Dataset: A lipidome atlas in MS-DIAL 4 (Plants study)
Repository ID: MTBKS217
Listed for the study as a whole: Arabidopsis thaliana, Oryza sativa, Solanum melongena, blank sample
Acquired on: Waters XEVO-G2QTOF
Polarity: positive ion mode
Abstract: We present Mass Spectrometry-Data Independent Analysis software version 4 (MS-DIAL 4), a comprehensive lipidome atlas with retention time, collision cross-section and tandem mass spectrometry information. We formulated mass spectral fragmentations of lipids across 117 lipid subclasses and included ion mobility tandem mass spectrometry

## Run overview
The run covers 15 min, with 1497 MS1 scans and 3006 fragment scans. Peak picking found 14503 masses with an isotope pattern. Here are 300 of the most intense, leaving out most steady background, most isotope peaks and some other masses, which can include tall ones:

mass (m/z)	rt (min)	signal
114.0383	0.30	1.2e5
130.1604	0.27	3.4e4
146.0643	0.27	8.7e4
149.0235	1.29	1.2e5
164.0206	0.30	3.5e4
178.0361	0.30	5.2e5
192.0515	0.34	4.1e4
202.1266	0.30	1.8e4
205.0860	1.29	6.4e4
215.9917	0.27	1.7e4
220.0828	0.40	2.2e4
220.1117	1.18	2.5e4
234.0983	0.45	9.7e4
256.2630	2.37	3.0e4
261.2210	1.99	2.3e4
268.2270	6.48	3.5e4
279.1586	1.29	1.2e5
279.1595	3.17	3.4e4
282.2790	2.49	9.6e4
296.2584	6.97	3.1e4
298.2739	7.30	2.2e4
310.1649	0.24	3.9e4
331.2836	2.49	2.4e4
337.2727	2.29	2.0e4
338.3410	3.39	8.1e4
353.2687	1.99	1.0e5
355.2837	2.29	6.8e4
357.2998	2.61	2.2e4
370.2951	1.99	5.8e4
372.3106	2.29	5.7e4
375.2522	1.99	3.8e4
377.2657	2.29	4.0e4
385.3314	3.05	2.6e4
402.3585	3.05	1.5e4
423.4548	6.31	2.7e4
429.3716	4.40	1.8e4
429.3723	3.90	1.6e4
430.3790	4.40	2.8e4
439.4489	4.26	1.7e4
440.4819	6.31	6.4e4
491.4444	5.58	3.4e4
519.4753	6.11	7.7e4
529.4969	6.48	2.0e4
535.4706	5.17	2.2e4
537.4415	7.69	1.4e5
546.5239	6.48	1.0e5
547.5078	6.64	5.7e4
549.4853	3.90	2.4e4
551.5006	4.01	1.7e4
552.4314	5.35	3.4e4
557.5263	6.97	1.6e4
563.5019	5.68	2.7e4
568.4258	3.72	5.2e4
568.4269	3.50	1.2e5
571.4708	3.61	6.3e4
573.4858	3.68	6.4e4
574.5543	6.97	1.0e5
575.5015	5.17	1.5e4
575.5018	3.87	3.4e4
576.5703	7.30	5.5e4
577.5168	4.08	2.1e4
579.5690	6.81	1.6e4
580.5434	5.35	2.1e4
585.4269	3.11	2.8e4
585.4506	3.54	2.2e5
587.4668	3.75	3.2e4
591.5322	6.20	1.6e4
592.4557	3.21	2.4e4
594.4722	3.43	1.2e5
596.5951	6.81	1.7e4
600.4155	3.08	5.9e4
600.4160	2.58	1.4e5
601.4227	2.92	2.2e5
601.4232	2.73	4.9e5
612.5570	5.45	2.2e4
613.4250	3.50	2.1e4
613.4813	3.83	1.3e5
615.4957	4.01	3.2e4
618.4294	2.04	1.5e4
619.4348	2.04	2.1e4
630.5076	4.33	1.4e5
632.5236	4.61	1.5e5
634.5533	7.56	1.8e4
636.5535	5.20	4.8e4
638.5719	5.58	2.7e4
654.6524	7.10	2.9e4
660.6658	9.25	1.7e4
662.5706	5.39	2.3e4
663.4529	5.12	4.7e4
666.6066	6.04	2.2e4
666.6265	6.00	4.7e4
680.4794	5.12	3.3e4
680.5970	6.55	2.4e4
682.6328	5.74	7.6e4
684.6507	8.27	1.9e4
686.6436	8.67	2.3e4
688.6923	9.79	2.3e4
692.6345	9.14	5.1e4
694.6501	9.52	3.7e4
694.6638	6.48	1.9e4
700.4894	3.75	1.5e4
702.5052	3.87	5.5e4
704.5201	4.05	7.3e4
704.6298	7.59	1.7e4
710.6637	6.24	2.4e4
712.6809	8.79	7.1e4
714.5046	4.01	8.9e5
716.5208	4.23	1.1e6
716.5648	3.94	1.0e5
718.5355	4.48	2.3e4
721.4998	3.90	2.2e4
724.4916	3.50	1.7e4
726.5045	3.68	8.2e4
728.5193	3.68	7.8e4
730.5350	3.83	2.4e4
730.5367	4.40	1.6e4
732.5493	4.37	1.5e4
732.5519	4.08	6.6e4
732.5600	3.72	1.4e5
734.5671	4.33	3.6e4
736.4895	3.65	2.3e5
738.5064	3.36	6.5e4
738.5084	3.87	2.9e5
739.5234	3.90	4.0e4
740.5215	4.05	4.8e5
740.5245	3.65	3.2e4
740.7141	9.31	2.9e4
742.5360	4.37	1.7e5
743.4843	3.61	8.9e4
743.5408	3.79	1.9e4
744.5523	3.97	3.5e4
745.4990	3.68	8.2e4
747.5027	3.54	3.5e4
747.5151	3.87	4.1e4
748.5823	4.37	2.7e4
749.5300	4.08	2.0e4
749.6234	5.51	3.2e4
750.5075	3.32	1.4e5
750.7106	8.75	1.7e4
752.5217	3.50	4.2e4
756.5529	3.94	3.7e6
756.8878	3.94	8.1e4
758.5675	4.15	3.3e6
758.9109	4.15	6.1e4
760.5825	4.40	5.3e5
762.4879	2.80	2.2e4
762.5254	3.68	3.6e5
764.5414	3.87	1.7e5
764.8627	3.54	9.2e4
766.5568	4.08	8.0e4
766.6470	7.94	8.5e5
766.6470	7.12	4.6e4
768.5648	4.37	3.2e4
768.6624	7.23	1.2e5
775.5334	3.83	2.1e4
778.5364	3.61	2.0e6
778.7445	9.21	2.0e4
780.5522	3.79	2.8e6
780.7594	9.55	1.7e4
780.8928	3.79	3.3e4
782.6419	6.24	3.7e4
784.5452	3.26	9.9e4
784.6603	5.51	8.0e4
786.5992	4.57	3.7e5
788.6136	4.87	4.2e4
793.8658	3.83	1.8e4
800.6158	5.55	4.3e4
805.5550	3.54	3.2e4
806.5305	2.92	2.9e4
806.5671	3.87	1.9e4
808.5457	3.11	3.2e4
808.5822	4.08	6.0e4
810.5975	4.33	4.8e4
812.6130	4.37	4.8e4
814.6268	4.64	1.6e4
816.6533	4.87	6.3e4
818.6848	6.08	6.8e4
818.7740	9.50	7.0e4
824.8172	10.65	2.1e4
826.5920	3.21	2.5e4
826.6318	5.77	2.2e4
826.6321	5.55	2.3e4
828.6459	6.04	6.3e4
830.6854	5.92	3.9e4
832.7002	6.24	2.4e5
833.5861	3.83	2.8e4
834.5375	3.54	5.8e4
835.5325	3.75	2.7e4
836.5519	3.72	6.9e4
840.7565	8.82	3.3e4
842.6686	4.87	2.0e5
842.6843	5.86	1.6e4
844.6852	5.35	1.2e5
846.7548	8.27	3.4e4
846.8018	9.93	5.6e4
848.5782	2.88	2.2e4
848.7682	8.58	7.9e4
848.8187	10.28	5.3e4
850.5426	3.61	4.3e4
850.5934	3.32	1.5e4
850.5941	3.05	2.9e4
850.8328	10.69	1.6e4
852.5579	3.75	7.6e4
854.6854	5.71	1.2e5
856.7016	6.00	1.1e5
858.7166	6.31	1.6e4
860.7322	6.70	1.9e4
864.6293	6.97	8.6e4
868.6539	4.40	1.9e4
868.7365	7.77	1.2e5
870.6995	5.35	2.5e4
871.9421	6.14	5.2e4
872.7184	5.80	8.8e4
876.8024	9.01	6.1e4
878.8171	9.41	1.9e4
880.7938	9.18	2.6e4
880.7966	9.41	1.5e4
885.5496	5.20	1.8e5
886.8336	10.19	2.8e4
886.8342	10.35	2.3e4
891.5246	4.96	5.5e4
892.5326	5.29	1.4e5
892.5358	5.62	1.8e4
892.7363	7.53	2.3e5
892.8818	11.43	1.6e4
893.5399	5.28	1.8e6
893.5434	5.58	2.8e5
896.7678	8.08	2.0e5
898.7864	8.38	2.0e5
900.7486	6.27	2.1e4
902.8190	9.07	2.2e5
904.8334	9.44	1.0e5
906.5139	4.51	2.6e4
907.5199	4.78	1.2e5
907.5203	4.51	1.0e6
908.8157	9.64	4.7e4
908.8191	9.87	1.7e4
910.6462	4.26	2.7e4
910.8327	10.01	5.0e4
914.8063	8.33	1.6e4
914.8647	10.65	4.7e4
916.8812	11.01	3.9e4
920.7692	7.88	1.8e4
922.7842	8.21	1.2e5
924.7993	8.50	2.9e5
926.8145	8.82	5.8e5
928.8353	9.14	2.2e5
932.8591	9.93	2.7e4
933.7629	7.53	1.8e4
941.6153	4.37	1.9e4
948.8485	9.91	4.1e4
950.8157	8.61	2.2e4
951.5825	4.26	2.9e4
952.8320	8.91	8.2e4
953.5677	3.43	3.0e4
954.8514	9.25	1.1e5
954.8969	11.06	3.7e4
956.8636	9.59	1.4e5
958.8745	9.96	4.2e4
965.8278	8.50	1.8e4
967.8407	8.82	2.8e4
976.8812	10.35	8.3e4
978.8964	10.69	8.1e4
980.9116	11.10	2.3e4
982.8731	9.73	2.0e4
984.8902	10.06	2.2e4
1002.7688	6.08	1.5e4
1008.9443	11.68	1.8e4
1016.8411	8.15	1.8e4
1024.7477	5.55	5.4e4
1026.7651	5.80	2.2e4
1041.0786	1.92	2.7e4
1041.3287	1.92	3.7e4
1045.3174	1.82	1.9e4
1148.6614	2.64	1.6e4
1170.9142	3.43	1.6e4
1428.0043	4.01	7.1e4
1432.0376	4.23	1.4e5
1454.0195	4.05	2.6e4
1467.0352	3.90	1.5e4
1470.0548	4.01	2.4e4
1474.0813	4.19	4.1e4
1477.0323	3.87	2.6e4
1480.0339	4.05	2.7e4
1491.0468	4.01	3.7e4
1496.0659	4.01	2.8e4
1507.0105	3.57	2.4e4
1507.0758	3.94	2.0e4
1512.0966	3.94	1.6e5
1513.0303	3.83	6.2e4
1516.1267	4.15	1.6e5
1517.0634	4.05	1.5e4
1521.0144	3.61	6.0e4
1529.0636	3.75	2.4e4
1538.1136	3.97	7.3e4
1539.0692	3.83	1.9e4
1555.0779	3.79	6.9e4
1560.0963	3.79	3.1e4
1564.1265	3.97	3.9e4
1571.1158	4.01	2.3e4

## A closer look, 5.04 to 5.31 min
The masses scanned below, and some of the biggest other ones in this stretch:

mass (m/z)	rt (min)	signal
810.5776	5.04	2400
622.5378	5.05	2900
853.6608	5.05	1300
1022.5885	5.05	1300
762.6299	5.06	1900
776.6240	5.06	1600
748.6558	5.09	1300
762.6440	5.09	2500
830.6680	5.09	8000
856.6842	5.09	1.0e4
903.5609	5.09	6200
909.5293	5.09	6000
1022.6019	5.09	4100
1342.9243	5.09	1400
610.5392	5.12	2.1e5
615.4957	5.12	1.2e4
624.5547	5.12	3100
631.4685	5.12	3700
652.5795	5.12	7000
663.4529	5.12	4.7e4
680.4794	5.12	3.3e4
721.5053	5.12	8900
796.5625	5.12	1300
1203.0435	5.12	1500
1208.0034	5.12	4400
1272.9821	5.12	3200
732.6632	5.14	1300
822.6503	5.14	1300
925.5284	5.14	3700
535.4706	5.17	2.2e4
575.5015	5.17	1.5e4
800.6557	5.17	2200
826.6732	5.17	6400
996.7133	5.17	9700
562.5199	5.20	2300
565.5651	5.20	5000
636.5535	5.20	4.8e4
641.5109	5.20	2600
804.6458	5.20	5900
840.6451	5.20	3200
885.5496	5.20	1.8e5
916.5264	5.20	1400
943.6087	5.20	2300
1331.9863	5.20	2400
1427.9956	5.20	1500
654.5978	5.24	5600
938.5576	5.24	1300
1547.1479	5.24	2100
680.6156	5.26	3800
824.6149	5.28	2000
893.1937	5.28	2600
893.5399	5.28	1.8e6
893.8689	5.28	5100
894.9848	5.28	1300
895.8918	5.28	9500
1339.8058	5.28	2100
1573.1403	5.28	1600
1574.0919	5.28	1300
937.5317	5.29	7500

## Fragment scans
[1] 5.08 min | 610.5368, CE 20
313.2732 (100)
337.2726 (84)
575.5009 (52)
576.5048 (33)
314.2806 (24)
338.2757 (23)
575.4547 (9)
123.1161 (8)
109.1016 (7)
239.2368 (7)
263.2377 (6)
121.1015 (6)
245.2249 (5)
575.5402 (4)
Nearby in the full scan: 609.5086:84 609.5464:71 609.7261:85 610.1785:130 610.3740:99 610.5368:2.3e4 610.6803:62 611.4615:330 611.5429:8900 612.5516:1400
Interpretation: DG 16:0_18:2, C37H68O5, [M+NH4]+; diacylglycerol by its class-specific fragments.
Peak formulas, by exact mass: m/z 109.1016 C8H13+ | m/z 123.1161 C9H15+ | m/z 239.2368 C16H31O+ | m/z 245.2249 C18H29+ | m/z 263.2377 C18H31O+ | m/z 313.2732 C19H37O3+ | m/z 337.2726 C21H37O3+ | m/z 575.5009 C37H67O4+ loss of H2O + NH3

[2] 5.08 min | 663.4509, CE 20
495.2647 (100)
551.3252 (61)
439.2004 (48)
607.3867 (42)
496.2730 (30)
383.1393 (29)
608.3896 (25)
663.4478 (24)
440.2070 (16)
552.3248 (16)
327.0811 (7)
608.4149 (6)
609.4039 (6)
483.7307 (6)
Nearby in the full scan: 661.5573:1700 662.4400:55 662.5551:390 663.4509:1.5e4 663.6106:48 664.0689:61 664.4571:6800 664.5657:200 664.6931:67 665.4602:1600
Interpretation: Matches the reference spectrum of Tris(2,4-di-tert-butylphenyl)phosphate. Formula C42H63O4P, ion [M+H]+, structure c1(OP(=O)(Oc2ccc(C(C)(C)C)cc2C(C)(C)C)Oc2ccc(C(C)(C)C)cc2C(C)(C)C)ccc(C(C)(C)C)cc1C(C)(C)C.
Peak formulas, by exact mass: m/z 383.1393 C22H24O4P+ | m/z 439.2004 C26H32O4P+ | m/z 495.2647 C30H40O4P+ | m/z 551.3252 C34H48O4P+ | m/z 607.3867 C38H56O4P+ loss of C4H8 | m/z 609.4039 C38H58O4P+ loss of C4H6 | m/z 663.4478 C42H64O4P+ precursor

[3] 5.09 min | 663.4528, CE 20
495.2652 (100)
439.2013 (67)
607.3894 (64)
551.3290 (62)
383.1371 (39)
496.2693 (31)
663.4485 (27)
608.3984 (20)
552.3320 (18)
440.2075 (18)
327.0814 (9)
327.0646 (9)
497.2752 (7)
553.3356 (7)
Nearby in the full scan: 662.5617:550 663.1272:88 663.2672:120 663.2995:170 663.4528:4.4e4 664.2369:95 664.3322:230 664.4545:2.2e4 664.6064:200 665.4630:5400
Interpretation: [M+H]+, C42H63O4P, P(=O)(Oc1ccc(C(C)(C)C)cc1C(C)(C)C)(Oc1ccc(C(C)(C)C)cc1C(C)(C)C)Oc1ccc(C(C)(C)C)cc1C(C)(C)C, Tris(2,4-di-tert-butylphenyl)phosphate [level 2].
Peak formulas, by exact mass: m/z 383.1371 C22H24O4P+ | m/z 439.2013 C26H32O4P+ | m/z 495.2652 C30H40O4P+ | m/z 551.3290 C34H48O4P+ | m/z 607.3894 C38H56O4P+ loss of C4H8 | m/z 663.4485 C42H64O4P+ precursor

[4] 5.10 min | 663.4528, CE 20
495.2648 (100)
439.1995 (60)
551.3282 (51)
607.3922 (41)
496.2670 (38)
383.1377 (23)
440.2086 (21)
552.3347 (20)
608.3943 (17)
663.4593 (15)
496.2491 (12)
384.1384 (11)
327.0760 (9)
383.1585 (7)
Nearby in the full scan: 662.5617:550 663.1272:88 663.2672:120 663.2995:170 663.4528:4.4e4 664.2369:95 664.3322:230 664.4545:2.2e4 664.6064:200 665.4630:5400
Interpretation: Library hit: Tris(2,4-di-tert-butylphenyl)phosphate; C42H63O4P; [M+H]+; CC(C)(C)c1ccc(OP(=O)(Oc2ccc(C(C)(C)C)cc2C(C)(C)C)Oc2ccc(C(C)(C)C)cc2C(C)(C)C)c(C(C)(C)C)c1.
Peak formulas, by exact mass: m/z 327.0760 C18H16O4P+ | m/z 383.1377 C22H24O4P+ | m/z 439.1995 C26H32O4P+ | m/z 495.2648 C30H40O4P+ | m/z 551.3282 C34H48O4P+ | m/z 607.3922 C38H56O4P+ loss of C4H8 | m/z 663.4593 C42H64O4P+ precursor

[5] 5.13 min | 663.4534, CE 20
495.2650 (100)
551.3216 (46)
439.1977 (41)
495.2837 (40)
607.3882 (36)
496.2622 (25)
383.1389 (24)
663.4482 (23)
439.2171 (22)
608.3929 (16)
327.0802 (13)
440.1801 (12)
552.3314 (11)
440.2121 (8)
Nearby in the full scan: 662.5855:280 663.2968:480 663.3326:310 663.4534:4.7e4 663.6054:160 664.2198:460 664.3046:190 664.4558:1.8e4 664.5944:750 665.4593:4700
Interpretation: [M+H]+ of C42H63O4P, probably Tris(2,4-di-tert-butylphenyl)phosphate, CC(C)(C)c1ccc(OP(=O)(Oc2ccc(C(C)(C)C)cc2C(C)(C)C)Oc2ccc(C(C)(C)C)cc2C(C)(C)C)c(C(C)(C)C)c1.

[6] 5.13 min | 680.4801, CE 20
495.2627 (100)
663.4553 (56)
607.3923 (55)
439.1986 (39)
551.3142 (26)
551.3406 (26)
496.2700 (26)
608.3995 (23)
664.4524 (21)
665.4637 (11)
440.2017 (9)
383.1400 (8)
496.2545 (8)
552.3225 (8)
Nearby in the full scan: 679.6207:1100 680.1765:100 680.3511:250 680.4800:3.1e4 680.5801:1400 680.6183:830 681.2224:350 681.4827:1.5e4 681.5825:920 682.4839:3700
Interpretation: Appears at about the same time as scan 2, and together they fit one molecule, C42H63O4P, as [M+H]+ there and [M+NH4]+ here. So this ion is probably C42H67NO4P+.
Peak formulas, by exact mass: m/z 383.1400 C22H24O4P+ | m/z 495.2627 C30H40O4P+ | m/z 552.3225 C33H47NO4P+ | m/z 607.3923 C38H56O4P+ loss of C4H11N | m/z 663.4553 C42H64O4P+ loss of NH3 | m/z 664.4524 C41H63NO4P+ loss of CH4

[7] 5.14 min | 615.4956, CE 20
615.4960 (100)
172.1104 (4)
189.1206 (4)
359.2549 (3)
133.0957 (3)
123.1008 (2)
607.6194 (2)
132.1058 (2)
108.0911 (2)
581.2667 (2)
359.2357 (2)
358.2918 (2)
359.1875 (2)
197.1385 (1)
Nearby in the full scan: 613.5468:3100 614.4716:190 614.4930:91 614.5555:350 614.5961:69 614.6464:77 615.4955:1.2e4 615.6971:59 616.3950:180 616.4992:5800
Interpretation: Comes out with scan 1, and together they fit one molecule, C37H68O5, as [M+NH4]+ there and [M+Na]+ here. The ion is then C37H68NaO5+.

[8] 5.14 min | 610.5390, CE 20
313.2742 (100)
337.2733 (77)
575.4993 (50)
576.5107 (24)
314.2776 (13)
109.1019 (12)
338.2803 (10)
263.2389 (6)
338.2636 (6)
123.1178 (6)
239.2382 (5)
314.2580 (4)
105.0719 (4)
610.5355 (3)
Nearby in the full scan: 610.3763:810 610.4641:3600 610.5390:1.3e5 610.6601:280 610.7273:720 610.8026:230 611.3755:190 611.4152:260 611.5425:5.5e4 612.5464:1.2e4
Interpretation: DG 16:0_18:2, C37H68O5, [M+NH4]+; diacylglycerol by its class-specific fragments.
Peak formulas, by exact mass: m/z 109.1019 C8H13+ | m/z 123.1178 C9H15+ | m/z 239.2382 C16H31O+ | m/z 313.2742 C19H37O3+ | m/z 337.2733 C21H37O3+ | m/z 575.4993 C37H67O4+ loss of H2O + NH3 | m/z 610.5355 C37H72NO5+ precursor

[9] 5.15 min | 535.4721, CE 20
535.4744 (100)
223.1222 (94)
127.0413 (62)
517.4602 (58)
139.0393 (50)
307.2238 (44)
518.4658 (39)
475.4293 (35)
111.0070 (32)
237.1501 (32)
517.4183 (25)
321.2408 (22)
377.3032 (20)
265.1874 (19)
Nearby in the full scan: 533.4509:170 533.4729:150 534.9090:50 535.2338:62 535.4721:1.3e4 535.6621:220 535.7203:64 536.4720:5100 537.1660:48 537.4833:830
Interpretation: Ion formula probably C34H63O4+. This scan alone may not settle the call.

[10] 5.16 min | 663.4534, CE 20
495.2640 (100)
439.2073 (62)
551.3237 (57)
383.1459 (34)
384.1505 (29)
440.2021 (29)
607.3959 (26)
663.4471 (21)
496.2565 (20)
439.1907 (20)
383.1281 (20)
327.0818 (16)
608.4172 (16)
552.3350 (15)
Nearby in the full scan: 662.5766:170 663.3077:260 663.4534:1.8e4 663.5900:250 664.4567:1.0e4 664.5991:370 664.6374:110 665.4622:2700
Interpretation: Likely formula C42H63O4P ([M+H]+, ion C42H64O4P+).

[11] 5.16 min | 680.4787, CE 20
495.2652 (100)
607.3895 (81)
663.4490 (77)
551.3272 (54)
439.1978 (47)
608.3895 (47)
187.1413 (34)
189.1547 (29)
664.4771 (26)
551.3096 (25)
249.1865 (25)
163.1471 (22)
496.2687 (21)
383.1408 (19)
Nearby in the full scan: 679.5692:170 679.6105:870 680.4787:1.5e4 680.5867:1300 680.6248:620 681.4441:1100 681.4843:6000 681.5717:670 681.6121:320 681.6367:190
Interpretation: Comes out with scan 2, and together they fit one molecule, C42H63O4P, as [M+H]+ there and [M+NH4]+ here. So this ion is probably C42H67NO4P+.
Peak formulas, by exact mass: m/z 163.1471 C12H19+ | m/z 383.1408 C22H24O4P+ | m/z 495.2652 C30H40O4P+ | m/z 551.3272 C34H48O4P+ | m/z 607.3895 C38H56O4P+ loss of C4H11N | m/z 608.3895 C37H55NO4P+ loss of C5H12 | m/z 663.4490 C42H64O4P+ loss of NH3

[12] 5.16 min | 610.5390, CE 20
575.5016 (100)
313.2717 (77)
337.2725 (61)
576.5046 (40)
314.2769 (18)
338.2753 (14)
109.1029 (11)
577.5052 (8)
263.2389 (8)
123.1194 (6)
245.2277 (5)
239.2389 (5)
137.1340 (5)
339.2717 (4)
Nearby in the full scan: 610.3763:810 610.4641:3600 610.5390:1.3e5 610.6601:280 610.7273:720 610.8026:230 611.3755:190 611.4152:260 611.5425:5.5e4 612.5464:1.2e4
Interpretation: diacylglycerol; DG 16:0_18:2; C37H68O5; [M+NH4]+. Chain lengths come from the fragments; sn-positions and double-bond positions are open.
Peak formulas, by exact mass: m/z 245.2277 C18H29+ | m/z 313.2717 C19H37O3+ | m/z 337.2725 C21H37O3+ | m/z 575.5016 C37H67O4+ loss of H2O + NH3

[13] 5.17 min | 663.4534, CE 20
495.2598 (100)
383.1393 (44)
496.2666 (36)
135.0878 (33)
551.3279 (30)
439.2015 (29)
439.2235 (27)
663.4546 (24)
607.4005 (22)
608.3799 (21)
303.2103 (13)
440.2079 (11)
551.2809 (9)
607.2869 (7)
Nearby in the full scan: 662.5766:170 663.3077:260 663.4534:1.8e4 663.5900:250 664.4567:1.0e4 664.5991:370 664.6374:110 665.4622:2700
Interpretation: Likely formula C42H63O4P ([M+H]+, ion C42H64O4P+). Much of the strong signal is not assigned to this ion.

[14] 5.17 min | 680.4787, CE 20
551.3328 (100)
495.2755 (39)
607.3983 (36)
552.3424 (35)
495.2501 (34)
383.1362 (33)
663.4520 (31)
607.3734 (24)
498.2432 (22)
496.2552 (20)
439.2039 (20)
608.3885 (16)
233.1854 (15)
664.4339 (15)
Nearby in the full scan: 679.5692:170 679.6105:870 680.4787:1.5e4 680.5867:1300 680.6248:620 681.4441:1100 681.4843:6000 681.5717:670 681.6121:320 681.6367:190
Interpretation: Appears at about the same time as scan 2, and the two masses fit one molecule, C42H63O4P, as [M+H]+ there and [M+NH4]+ here. That would make the ion C42H67NO4P+.

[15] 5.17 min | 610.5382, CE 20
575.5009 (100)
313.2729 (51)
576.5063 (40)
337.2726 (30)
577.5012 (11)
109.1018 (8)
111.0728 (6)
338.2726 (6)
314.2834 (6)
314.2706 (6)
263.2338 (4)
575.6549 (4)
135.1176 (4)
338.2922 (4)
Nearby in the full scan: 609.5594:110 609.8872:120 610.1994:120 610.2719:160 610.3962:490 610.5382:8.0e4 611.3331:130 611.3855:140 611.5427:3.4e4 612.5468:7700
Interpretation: Lipid: DG 16:0_18:2 (C37H68O5, [M+NH4]+).
Peak formulas, by exact mass: m/z 109.1018 C8H13+ | m/z 313.2729 C19H37O3+ | m/z 314.2706 C18H36NO3+ | m/z 314.2834 C22H36N+ | m/z 337.2726 C21H37O3+ | m/z 575.5009 C37H67O4+ loss of H2O + NH3

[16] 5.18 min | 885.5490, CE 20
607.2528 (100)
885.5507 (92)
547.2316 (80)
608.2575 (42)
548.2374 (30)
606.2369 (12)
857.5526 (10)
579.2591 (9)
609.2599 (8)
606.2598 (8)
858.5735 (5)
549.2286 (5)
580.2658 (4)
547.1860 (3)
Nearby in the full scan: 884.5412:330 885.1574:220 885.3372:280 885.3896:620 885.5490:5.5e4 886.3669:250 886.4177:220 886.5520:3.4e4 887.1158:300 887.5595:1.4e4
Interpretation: Likely formula C55H72N4O6 ([M+H]+, ion C55H73N4O6+).
Peak formulas, by exact mass: m/z 547.2316 C33H31N4O4+ | m/z 549.2286 C35H33O6+ | m/z 579.2591 C34H35N4O5+ | m/z 606.2598 C36H36N3O6+ | m/z 607.2528 C35H35N4O6+ | m/z 857.5526 C54H73N4O5+ loss of CO | m/z 885.5507 C55H73N4O6+ precursor

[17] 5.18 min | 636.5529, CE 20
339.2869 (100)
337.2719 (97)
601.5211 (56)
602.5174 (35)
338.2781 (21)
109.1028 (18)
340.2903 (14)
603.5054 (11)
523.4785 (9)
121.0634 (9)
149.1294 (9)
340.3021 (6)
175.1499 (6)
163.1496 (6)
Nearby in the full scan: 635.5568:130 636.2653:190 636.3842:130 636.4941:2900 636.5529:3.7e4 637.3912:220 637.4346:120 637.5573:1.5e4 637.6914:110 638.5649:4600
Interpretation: The ion is C39H74NO5+.
Peak formulas, by exact mass: m/z 121.0634 C8H9O+ | m/z 337.2719 C21H37O3+ | m/z 339.2869 C21H39O3+ | m/z 340.3021 C24H38N+ | m/z 601.5211 C39H69O4+ loss of H2O + NH3 | m/z 602.5174 C38H68NO4+

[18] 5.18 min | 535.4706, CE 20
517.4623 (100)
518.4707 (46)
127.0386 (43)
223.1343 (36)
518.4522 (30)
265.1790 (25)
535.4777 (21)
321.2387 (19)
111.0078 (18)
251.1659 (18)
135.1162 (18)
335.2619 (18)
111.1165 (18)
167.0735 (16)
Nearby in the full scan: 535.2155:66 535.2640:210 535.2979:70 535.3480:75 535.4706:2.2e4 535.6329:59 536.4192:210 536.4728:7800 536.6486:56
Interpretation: Ion formula probably C34H63O4+.
Peak formulas, by exact mass: m/z 111.0078 C5H3O3+ | m/z 111.1165 C8H15+ | m/z 127.0386 C6H7O3+ | m/z 223.1343 C13H19O3+ | m/z 251.1659 C15H23O3+ | m/z 265.1790 C16H25O3+ | m/z 517.4623 C34H61O3+ loss of H2O | m/z 535.4777 C34H63O4+ precursor

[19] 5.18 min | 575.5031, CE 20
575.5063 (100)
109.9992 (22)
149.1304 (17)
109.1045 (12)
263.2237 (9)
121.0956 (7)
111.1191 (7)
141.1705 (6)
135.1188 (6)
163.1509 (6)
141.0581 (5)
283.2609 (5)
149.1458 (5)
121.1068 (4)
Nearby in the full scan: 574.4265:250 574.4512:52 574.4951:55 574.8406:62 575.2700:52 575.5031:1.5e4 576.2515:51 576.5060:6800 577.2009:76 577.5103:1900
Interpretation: Ion formula probably C37H67O4+.

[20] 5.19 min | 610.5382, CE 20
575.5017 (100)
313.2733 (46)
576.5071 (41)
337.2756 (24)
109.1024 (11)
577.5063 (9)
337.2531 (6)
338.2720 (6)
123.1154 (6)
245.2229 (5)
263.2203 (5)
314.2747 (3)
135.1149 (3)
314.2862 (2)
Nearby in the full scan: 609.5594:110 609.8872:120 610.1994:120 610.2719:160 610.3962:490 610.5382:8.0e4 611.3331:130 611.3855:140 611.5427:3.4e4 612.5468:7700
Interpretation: [M+NH4]+ of DG 16:0_18:2, C37H68O5 (rule-based lipid annotation).
Peak formulas, by exact mass: m/z 109.1024 C8H13+ | m/z 123.1154 C9H15+ | m/z 263.2203 C14H31O4+ | m/z 313.2733 C19H37O3+ | m/z 337.2756 C21H37O3+ | m/z 575.5017 C37H67O4+ loss of H2O + NH3

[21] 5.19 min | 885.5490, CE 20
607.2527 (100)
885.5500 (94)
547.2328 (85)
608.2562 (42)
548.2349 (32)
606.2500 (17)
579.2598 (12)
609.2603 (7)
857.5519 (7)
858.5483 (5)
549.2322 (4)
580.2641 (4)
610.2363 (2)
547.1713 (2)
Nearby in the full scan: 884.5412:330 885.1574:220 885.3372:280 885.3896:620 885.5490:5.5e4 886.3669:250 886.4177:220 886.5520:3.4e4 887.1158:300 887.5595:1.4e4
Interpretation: Likely formula C55H72N4O6 ([M+H]+, ion C55H73N4O6+).
Peak formulas, by exact mass: m/z 547.2328 C33H31N4O4+ | m/z 579.2598 C34H35N4O5+ | m/z 607.2527 C35H35N4O6+ | m/z 857.5519 C54H73N4O5+ loss of CO | m/z 885.5500 C55H73N4O6+ precursor

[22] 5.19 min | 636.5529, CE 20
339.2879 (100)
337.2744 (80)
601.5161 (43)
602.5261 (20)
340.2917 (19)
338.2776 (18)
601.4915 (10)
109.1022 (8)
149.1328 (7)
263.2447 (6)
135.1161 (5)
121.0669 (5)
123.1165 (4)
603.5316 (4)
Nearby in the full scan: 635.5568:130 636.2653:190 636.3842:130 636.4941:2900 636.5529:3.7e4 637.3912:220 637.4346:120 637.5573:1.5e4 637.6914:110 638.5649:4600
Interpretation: Level 3: DG 18:1_18:2 | C39H70O5 | [M+NH4]+.
Peak formulas, by exact mass: m/z 109.1022 C8H13+ | m/z 123.1165 C9H15+ | m/z 149.1328 C11H17+ | m/z 337.2744 C21H37O3+ | m/z 339.2879 C21H39O3+ | m/z 601.5161 C39H69O4+ loss of H2O + NH3

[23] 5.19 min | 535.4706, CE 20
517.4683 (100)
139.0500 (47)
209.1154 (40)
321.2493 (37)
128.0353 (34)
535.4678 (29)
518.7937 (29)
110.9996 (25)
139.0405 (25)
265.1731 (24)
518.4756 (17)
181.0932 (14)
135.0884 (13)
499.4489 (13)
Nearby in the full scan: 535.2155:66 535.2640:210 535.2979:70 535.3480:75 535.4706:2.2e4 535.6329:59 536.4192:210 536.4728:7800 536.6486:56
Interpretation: Ion formula probably C34H63O4+. This scan alone may not settle the call. Much of the strong signal is not assigned to this ion.

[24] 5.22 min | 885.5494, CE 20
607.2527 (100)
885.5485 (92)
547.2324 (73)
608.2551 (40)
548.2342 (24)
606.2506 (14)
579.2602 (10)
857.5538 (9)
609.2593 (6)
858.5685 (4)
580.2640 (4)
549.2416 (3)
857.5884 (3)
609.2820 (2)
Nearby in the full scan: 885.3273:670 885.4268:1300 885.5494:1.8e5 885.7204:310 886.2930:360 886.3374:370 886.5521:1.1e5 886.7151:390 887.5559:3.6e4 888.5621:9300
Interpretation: Likely formula C55H72N4O6 ([M+H]+, ion C55H73N4O6+). Class: Tetrapyrroles and derivatives.
Peak formulas, by exact mass: m/z 547.2324 C33H31N4O4+ | m/z 579.2602 C34H35N4O5+ | m/z 607.2527 C35H35N4O6+ | m/z 857.5538 C54H73N4O5+ loss of CO | m/z 885.5485 C55H73N4O6+ precursor

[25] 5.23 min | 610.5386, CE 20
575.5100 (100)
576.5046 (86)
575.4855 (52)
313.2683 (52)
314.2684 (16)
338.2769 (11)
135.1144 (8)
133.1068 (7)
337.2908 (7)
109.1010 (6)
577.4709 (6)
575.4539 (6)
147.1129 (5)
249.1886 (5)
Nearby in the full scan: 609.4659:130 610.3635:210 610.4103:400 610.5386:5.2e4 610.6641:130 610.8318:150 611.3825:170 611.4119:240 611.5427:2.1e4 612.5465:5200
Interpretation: The ion is C37H72NO5+.

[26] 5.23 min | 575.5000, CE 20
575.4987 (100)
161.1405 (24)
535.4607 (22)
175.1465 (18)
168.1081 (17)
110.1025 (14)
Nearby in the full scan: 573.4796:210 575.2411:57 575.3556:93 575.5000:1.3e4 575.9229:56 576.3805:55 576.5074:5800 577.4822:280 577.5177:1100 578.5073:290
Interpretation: Ion formula probably C37H67O4+. This scan alone may not settle the call.

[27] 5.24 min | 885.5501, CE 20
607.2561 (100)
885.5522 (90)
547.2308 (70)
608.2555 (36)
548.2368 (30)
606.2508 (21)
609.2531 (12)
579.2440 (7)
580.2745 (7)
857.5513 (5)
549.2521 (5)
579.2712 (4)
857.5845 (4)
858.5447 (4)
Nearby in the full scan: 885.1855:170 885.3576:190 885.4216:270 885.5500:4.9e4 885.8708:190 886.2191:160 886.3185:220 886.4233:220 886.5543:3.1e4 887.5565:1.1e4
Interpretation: Likely formula C55H72N4O6 ([M+H]+, ion C55H73N4O6+). Class: Tetrapyrroles and derivatives.
Peak formulas, by exact mass: m/z 547.2308 C33H31N4O4+ | m/z 549.2521 C33H33N4O4+ | m/z 579.2440 C35H35N2O6+ | m/z 579.2712 C37H39O6+ | m/z 607.2561 C35H35N4O6+ | m/z 857.5513 C54H73N4O5+ loss of CO | m/z 885.5522 C55H73N4O6+ precursor

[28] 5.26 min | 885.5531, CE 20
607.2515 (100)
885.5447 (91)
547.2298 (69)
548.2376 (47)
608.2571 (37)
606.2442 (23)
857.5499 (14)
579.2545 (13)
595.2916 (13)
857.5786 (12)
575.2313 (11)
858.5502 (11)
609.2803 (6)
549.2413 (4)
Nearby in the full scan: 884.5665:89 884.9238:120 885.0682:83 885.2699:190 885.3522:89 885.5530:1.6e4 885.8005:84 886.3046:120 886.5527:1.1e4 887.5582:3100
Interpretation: Likely formula C55H72N4O6 ([M+H]+, ion C55H73N4O6+).
Peak formulas, by exact mass: m/z 547.2298 C33H31N4O4+ | m/z 575.2313 C34H31N4O5+ | m/z 607.2515 C35H35N4O6+ | m/z 885.5447 C55H73N4O6+ precursor

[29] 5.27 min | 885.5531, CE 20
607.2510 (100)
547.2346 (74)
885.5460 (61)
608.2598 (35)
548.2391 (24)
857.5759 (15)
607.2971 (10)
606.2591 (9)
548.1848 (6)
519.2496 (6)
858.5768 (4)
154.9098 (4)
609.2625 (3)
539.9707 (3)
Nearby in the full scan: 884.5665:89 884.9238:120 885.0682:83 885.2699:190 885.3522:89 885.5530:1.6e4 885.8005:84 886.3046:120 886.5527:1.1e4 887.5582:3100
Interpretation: Likely formula C55H72N4O6 ([M+H]+, ion C55H73N4O6+). Class: Tetrapyrroles and derivatives.
Peak formulas, by exact mass: m/z 547.2346 C33H31N4O4+ | m/z 548.1848 C32H26N3O6+ | m/z 606.2591 C36H36N3O6+ | m/z 607.2510 C35H35N4O6+ | m/z 885.5460 C55H73N4O6+ precursor

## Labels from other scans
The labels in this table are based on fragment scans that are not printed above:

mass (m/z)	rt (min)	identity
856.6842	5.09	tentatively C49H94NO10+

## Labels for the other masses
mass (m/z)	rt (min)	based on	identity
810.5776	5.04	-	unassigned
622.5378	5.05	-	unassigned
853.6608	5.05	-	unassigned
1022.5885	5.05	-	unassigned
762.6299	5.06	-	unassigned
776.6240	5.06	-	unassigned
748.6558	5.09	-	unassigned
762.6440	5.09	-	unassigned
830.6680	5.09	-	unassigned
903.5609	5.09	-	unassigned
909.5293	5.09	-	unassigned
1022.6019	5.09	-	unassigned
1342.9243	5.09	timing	probably [2M+NH4]+ of the molecule that gives 663.4529 (putatively Tris(2,4-di-tert-butylphenyl)phosphate), usually a lab contaminant
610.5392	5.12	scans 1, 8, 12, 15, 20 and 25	DG 16:0_18:2, C37H68O5 [M+NH4]+
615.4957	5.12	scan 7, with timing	probably [M+Na]+ of the molecule that gives 610.5392 (DG 16:0_18:2)
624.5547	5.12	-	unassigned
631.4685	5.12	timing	probably [M+K]+ of the molecule that gives 610.5392 (DG 16:0_18:2)
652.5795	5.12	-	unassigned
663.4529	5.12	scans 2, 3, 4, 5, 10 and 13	putatively Tris(2,4-di-tert-butylphenyl)phosphate, C42H63O4P [M+H]+, usually a lab contaminant
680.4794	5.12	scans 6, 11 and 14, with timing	probably [M+NH4]+ of the molecule that gives 663.4529 (putatively Tris(2,4-di-tert-butylphenyl)phosphate), usually a lab contaminant
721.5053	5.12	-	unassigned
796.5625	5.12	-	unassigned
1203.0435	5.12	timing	probably [2M+NH4]+ of the molecule that gives 610.5392 (DG 16:0_18:2)
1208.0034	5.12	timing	probably [2M+Na]+ of the molecule that gives 610.5392 (DG 16:0_18:2)
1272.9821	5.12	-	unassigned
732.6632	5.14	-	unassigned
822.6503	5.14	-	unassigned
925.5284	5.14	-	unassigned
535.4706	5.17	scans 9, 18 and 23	tentatively C34H63O4+
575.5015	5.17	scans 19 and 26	tentatively C37H67O4+
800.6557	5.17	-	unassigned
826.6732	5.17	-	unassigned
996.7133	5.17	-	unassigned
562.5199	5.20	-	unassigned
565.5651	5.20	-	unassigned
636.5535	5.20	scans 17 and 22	DG 18:1_18:2, C39H70O5 [M+NH4]+
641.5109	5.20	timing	probably [M+Na]+ of the molecule that gives 636.5535 (DG 18:1_18:2)
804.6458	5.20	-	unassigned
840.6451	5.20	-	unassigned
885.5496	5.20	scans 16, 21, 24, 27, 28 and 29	probably C55H72N4O6 [M+H]+
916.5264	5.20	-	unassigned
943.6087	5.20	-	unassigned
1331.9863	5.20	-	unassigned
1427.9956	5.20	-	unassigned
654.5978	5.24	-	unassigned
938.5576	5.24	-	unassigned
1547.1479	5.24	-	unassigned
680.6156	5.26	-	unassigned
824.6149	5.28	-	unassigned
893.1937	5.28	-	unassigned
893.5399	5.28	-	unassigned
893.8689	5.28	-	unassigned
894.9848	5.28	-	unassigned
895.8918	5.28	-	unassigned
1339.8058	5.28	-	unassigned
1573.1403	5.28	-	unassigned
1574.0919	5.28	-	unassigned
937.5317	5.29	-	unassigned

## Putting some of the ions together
- At 5.12 min, 5 masses probably come from one molecule, DG 16:0_18:2 (C37H68O5): 610.5392 [M+NH4]+, 615.4957 [M+Na]+, 631.4685 [M+K]+, 1208.0034 [2M+Na]+ and 1203.0435 [2M+NH4]+.
- At 5.12 min, 3 masses probably come from one molecule, putatively Tris(2,4-di-tert-butylphenyl)phosphate (C42H63O4P), usually a lab contaminant: 663.4529 [M+H]+, 680.4794 [M+NH4]+ and 1342.9243 [2M+NH4]+.
- At 5.20 min, 2 masses probably come from one molecule, DG 18:1_18:2 (C39H70O5): 636.5535 [M+NH4]+ and 641.5109 [M+Na]+.